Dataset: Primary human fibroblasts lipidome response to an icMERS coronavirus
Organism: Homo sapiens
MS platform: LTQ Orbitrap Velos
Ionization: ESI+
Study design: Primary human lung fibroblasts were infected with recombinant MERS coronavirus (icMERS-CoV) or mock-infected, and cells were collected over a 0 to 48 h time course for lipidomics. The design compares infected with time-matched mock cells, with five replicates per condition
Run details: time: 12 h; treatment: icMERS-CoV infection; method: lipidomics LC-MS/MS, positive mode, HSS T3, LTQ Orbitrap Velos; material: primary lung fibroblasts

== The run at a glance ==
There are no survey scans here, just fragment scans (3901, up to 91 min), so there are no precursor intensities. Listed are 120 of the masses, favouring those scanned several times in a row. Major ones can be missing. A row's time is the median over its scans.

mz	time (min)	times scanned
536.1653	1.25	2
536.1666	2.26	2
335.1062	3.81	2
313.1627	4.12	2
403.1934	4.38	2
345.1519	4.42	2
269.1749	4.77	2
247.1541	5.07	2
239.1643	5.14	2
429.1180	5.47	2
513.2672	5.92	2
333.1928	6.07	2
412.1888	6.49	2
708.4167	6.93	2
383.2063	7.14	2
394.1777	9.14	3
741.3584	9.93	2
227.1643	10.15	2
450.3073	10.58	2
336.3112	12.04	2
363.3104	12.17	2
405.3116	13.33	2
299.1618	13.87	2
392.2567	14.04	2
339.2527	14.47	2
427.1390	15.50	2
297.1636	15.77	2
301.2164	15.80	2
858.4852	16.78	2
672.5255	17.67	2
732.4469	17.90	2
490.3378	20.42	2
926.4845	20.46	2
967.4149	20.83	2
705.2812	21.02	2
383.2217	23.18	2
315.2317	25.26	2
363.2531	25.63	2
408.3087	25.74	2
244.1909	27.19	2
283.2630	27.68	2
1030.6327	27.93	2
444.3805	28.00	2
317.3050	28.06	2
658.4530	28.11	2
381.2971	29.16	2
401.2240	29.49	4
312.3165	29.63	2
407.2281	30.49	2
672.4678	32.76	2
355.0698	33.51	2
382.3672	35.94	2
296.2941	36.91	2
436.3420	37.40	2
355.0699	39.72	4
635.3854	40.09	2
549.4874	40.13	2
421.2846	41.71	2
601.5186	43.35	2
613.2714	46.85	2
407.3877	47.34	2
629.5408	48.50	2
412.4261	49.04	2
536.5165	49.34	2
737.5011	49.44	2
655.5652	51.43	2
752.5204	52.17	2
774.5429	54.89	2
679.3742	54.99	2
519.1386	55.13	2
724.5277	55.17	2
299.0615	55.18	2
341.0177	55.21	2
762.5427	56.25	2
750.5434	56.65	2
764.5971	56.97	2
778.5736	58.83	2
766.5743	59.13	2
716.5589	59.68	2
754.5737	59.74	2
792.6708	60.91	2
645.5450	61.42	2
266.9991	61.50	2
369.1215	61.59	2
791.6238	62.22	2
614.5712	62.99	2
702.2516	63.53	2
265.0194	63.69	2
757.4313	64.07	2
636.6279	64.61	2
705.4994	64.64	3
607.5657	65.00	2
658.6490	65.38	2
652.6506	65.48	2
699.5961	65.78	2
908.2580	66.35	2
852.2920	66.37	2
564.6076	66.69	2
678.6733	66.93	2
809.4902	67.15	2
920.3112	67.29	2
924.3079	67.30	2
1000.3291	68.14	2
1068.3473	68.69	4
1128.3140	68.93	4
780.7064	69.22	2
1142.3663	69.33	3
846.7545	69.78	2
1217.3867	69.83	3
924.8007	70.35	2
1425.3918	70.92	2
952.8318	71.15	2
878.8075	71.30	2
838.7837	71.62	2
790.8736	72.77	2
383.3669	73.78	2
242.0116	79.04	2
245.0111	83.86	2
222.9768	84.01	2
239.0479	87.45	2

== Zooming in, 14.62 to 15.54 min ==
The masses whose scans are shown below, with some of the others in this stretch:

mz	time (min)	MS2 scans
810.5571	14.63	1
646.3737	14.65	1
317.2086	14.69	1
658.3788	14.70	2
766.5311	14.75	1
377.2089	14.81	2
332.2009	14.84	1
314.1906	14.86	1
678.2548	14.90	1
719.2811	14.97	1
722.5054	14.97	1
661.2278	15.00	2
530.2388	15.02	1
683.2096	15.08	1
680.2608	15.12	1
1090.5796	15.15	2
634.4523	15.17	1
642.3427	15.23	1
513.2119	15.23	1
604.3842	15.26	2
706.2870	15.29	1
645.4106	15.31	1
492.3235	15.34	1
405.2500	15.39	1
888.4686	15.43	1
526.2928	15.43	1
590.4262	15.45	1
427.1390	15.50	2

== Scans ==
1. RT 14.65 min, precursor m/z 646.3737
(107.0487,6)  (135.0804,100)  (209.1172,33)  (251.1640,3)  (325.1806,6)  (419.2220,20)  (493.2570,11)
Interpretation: C39H52NO7+; most likely C39H48O7 as [M+NH4]+. No structure assigned. Class: Benzene and substituted derivatives.
Annotated peaks:
107.0487 C7H7O+
135.0804 C9H11O+
209.1172 C12H17O3+
325.1806 C21H25O3+
419.2220 C27H31O4+
493.2570 C30H37O6+
Chance of each structure for C39H48O7 [M+NH4]+:
CC(C)OCC(O)COc1ccc(C(C)(C)c2ccc(OCC(O)COc3ccc(C(C)(C)c4ccc(O)cc4)cc3)cc2)cc1 (in silico): 14%
CC(C)Oc1ccc(C(C)(C)c2ccc(OCC(O)COc3ccc(C(C)(C)c4ccc(OCC(O)CO)cc4)cc3)cc2)cc1 (in silico): 4%
other: 82%

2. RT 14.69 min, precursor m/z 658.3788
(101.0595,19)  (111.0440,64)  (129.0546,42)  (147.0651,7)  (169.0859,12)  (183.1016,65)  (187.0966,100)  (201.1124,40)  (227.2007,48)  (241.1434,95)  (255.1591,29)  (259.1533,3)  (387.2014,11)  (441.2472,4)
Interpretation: Candidate ion formulas, none certain: C33H56NO12+, score 0.78. Top candidate: [M+NH4]+ of C33H52O12. Under C33H56NO12+: peaks explained: 387.2014 C19H31O8+, 255.1591 C14H23O4+, 241.1434 C13H21O4+, 227.2007 C14H27O2+, 201.1124 C10H17O4+, 187.0966 C9H15O4+, 183.1016 C10H15O3+, 169.0859 C9H13O3+, 147.0651 C6H11O4+, 129.0546 C6H9O3+, 111.0440 C6H7O2+, 101.0595 C5H9O2+. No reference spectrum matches.

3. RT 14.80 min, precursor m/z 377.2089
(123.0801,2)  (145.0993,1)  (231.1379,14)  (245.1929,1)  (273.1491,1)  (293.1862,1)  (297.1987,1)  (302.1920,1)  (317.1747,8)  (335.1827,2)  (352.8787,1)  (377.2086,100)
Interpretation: Tentatively etretinate, CCOC(=O)C=C(C)C=CC=C(C)C=Cc1c(C)cc(OC)c(C)c1C (C23H30O3, [M+Na]+).
Annotated peaks:
123.0801 C8H11O+
231.1379 C15H19O2+
273.1491 C17H21O3+
377.2086 C23H30NaO3+ (precursor)

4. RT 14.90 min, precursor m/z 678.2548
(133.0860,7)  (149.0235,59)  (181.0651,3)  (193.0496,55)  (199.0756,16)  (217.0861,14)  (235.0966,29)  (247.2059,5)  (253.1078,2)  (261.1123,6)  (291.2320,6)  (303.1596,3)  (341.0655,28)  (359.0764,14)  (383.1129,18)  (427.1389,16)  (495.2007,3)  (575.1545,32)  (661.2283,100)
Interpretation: C36H40NO12+; most likely C36H36O12 as [M+NH4]+. No structure assigned.
Annotated peaks:
133.0860 C6H13O3+
149.0235 C8H5O3+
193.0496 C10H9O4+
199.0756 C13H11O2+
217.0861 C13H13O3+
235.0966 C13H15O4+
247.2059 C17H27O+
261.1123 C15H17O4+
291.2320 C19H31O2+
341.0655 C18H13O7+
359.0764 C18H15O8+
383.1129 C21H19O7+
427.1389 C23H23O8+
575.1545 C31H27O11+
661.2283 C36H37O12+
Chance of each structure for C36H36O12 [M+NH4]+:
CC1(C)COC(=O)c2ccc(cc2)C(=O)OCCOC(=O)c2ccc(cc2)C(=O)OCC(C)(C)COC(=O)c2ccc(cc2)C(=O)OC1 (in silico): 6%
CC1(C)COC(=O)c2cccc(c2)C(=O)OCCOC(=O)c2cccc(c2)C(=O)OCC(C)(C)COC(=O)c2cccc(c2)C(=O)OC1 (in silico): 5%
other: 89%

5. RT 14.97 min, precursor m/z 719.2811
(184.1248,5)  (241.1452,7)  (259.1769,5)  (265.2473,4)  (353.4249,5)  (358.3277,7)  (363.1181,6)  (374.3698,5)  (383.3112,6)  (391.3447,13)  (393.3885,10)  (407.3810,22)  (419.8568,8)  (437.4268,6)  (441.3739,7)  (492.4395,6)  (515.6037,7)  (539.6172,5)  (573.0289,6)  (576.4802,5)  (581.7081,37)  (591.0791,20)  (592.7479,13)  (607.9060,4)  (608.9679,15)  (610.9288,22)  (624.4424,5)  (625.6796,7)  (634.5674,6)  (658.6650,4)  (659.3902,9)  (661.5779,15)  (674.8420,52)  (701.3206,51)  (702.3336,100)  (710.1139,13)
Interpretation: Ion formula probably C38H43N2O12+. This ion alone may not settle the call. Some main peaks are unassigned, so the spectrum may be mixed.

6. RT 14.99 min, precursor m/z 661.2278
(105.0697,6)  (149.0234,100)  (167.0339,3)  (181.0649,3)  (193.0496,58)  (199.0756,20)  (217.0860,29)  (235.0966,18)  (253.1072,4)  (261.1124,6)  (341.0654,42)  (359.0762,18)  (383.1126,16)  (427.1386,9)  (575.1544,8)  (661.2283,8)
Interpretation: Ion formula probably C36H37O12+.
Annotated peaks:
105.0697 C8H9+
149.0234 C8H5O3+
193.0496 C10H9O4+
199.0756 C13H11O2+
217.0860 C13H13O3+
235.0966 C13H15O4+
261.1124 C15H17O4+
341.0654 C18H13O7+
359.0762 C18H15O8+
383.1126 C21H19O7+
427.1386 C23H23O8+
575.1544 C31H27O11+
661.2283 C36H37O12+ (precursor)
Chance of each structure for C36H36O12 [M+H]+:
CC1(C)COC(=O)c2ccccc2C(=O)OCCOC(=O)c2ccccc2C(=O)OCC(C)(C)COC(=O)c2ccccc2C(=O)OC1 (in silico): 15%
other: 85%

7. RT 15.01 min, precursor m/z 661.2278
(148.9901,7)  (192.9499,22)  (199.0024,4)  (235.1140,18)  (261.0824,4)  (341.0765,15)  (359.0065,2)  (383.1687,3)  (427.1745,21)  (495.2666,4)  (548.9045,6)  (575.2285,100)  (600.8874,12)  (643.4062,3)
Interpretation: Ion formula probably C36H37O12+. A better scan would help confirm this.
Annotated peaks:
427.1745 C24H27O7+
575.2285 C33H35O9+
Chance of each structure for C36H36O12 [M+H]+:
CC1(C)COC(=O)c2ccccc2C(=O)OCCOC(=O)c2ccccc2C(=O)OCC(C)(C)COC(=O)c2ccccc2C(=O)OC1 (in silico): 10%
other: 90%

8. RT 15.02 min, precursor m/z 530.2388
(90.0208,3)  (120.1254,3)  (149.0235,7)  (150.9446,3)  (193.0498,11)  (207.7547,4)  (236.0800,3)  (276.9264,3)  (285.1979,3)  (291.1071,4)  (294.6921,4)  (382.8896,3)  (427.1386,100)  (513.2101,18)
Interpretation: C28H36NO9+; most likely C28H32O9 as [M+NH4]+. No structure assigned.
Annotated peaks:
149.0235 C8H5O3+
193.0498 C10H9O4+
427.1386 C23H23O8+
513.2101 C28H33O9+

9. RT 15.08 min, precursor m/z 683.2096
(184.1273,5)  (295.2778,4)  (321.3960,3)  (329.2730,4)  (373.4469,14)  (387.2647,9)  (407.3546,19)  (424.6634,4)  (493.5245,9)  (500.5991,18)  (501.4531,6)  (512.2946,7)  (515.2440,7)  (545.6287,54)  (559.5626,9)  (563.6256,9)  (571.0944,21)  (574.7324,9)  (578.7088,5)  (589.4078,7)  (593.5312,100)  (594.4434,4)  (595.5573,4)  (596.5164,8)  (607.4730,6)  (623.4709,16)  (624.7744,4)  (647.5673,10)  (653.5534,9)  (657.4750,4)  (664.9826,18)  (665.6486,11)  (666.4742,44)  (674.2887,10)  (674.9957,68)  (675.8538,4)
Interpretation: Ion formula probably C36H36NaO12+. This ion alone may not settle the call.

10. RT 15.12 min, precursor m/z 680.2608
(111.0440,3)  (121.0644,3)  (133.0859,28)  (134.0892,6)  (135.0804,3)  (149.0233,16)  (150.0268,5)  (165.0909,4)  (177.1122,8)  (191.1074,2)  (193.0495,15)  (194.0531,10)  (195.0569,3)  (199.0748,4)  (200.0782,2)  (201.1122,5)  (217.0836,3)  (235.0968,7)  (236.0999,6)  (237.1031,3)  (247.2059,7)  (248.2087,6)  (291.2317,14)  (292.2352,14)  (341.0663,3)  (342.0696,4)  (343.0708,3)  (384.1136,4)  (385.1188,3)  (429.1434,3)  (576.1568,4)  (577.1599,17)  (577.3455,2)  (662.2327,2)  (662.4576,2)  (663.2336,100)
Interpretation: Precursor loses NH3 to 663.2336. Low-mass fragments fit 133.0859 C6H13O3+. Often a marker: 133.0859 (polyethylene glycol unit); isomers are possible. Candidate ion formulas, none certain: C38H38N3O9+, score 0.24. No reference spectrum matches.

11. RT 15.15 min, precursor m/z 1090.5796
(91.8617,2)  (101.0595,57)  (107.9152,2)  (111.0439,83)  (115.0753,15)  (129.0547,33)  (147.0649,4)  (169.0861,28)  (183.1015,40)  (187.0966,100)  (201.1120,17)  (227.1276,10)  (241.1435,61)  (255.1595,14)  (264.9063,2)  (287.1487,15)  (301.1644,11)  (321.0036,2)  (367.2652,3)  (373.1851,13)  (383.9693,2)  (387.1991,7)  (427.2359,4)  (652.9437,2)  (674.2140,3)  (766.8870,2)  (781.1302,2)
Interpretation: C53H88NO22+; most likely C53H84O22 as [M+NH4]+. No structure assigned. A better scan would help confirm this.
Annotated peaks:
101.0595 C5H9O2+
111.0439 C6H7O2+
115.0753 C6H11O2+
129.0547 C6H9O3+
169.0861 C9H13O3+
183.1015 C10H15O3+
187.0966 C9H15O4+
201.1120 C10H17O4+
227.1276 C12H19O4+
241.1435 C13H21O4+
255.1595 C14H23O4+
287.1487 C14H23O6+
301.1644 C15H25O6+
373.1851 C18H29O8+

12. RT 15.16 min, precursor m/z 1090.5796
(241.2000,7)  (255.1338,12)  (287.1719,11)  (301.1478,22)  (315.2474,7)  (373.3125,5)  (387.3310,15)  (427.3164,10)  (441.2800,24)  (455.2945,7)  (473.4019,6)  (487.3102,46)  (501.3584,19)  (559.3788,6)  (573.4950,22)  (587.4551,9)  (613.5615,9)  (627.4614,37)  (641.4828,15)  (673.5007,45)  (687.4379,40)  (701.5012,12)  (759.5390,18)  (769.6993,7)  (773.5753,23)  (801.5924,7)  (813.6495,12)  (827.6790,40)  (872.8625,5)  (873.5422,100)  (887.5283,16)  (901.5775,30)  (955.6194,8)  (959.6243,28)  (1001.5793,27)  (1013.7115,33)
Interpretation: Ion formula probably C53H88NO22+.
Annotated peaks:
441.2800 C31H37O2+
455.2945 C32H39O2+
487.3102 C22H47O11+
501.3584 C31H49O5+
627.4614 C39H63O6+
641.4828 C33H69O11+
701.5012 C42H69O8+
759.5390 C45H75O9+
773.5753 C43H81O11+
873.5422 C42H81O18+
901.5775 C47H83NO15+•

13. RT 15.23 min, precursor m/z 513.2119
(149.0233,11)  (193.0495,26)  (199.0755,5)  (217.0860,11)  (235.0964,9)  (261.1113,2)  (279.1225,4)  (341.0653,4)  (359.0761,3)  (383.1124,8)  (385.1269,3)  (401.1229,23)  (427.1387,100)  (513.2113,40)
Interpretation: Ion formula probably C28H33O9+.
Annotated peaks:
149.0233 C8H5O3+
193.0495 C10H9O4+
199.0755 C13H11O2+
217.0860 C13H13O3+
235.0964 C13H15O4+
279.1225 C15H19O5+
341.0653 C18H13O7+
383.1124 C21H19O7+
401.1229 C21H21O8+
427.1387 C23H23O8+
513.2113 C28H33O9+ (precursor)

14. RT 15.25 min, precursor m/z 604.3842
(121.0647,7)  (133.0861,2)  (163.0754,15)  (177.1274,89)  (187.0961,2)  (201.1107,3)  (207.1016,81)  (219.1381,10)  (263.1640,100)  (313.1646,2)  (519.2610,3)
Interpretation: Likely Cc1cc(CCC(=O)OCCOCCOCCOC(=O)CCc2cc(C)c(O)c(C(C)(C)C)c2)cc(C(C)(C)C)c1O (C34H50O8, [M+NH4]+). Class: Benzene and substituted derivatives.
Annotated peaks:
121.0647 C8H9O+
163.0754 C10H11O2+
177.1274 C12H17O+
207.1016 C12H15O3+
219.1381 C14H19O2+
263.1640 C16H23O3+
Chance of each structure for C34H50O8 [M+NH4]+:
Cc1cc(CCC(=O)OCCOCCOCCOC(=O)CCc2cc(C)c(O)c(C(C)(C)C)c2)cc(C(C)(C)C)c1O: 82%
other: 18%

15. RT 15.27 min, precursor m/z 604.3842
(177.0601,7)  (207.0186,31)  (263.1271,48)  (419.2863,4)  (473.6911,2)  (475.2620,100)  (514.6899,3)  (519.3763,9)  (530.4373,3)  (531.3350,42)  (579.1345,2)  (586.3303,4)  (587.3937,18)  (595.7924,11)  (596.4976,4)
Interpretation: Ion formula C34H54NO8+; adduct and structure open. A better scan would help confirm this. Some main peaks are unassigned, so the spectrum may be mixed.

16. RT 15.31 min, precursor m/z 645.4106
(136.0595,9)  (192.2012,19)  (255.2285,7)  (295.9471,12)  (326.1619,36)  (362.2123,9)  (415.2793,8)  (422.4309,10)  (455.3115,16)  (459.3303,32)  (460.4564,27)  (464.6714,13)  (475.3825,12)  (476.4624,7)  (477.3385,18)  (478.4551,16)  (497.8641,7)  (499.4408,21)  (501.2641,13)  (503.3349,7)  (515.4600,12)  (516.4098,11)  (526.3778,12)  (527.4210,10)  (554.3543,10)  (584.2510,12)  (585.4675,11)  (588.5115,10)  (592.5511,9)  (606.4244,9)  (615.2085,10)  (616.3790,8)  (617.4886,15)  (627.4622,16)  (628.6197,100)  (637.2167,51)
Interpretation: Ion formula C36H57N2O8+; adduct and structure open. This ion alone may not settle the call. Some main peaks are unassigned, so the spectrum may be mixed.

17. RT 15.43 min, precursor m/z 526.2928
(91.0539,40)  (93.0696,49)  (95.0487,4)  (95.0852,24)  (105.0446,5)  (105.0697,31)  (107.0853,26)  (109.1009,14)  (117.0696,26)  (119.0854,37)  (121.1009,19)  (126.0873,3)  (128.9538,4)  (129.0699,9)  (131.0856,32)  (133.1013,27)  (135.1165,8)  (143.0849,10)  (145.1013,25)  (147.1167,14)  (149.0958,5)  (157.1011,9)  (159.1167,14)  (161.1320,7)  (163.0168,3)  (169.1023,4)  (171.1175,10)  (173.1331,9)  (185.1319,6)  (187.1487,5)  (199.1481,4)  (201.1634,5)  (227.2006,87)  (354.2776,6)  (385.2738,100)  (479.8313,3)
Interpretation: Level 3: LPE 22:6 | C27H44NO7P | [M+H]+.
Annotated peaks:
91.0539 C7H7+
93.0696 C7H9+
95.0852 C7H11+
105.0697 C8H9+
107.0853 C8H11+
109.1009 C8H13+
117.0696 C9H9+
119.0854 C9H11+
121.1009 C9H13+
129.0699 C10H9+
131.0856 C10H11+
133.1013 C10H13+
135.1165 C10H15+
143.0849 C11H11+
145.1013 C11H13+
147.1167 C11H15+
149.0958 C10H13O+
157.1011 C12H13+
159.1167 C12H15+
161.1320 C12H17+
171.1175 C13H15+
173.1331 C13H17+
185.1319 C14H17+
187.1487 C14H19+
201.1634 C15H21+
227.2006 C14H27O2+
385.2738 C25H37O3+

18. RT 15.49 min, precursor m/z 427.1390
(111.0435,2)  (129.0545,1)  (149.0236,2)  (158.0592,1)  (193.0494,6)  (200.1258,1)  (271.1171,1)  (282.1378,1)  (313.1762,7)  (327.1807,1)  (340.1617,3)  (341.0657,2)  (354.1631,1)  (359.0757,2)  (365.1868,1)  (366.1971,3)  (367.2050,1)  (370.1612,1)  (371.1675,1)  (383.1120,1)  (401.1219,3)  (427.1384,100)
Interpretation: Precursor loses C5H8 to 359.0757. Low-mass fragments fit 129.0545 C6H9O3+. No formula scored well. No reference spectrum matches.

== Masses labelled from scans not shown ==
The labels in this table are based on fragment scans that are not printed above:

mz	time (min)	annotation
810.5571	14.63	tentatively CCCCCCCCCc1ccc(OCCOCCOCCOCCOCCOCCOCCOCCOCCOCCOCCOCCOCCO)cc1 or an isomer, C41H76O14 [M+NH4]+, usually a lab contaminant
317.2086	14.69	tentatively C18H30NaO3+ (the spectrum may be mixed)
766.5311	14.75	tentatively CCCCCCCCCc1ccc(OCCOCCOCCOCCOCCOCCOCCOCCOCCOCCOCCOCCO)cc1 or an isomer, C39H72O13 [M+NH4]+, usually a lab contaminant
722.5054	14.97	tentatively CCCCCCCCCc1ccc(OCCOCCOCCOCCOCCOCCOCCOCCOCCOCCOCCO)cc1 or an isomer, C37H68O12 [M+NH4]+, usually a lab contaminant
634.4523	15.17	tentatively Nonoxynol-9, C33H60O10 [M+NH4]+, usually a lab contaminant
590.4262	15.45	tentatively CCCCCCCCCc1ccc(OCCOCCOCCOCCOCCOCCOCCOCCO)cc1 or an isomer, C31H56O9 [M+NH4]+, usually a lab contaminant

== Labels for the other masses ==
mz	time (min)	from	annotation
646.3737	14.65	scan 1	probably C39H48O7 [M+NH4]+
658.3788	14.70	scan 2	not assigned
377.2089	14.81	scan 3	tentatively etretinate, C23H30O3 [M+Na]+
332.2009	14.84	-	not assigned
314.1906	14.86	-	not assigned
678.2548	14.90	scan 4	probably C36H36O12 [M+NH4]+
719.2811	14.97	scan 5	tentatively C38H43N2O12+ (the spectrum may be mixed)
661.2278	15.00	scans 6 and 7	tentatively C36H37O12+
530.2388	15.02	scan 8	probably C28H32O9 [M+NH4]+
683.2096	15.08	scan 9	tentatively C36H36NaO12+
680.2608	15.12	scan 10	not assigned
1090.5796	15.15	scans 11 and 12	probably C53H84O22 [M+NH4]+
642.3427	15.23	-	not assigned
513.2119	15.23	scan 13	tentatively C28H33O9+
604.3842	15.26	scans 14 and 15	likely Cc1cc(CCC(=O)OCCOCCOCCOC(=O)CCc2cc(C)c(O)c(C(C)(C)C)c2)cc(C(C)(C)C)c1O, C34H50O8 [M+NH4]+, usually a lab contaminant
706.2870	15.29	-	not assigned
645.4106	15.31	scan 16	probably C36H57N2O8+ (the spectrum may be mixed)
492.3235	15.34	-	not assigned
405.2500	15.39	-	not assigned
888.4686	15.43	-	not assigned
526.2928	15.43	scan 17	LPE 22:6, C27H44NO7P [M+H]+
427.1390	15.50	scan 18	not assigned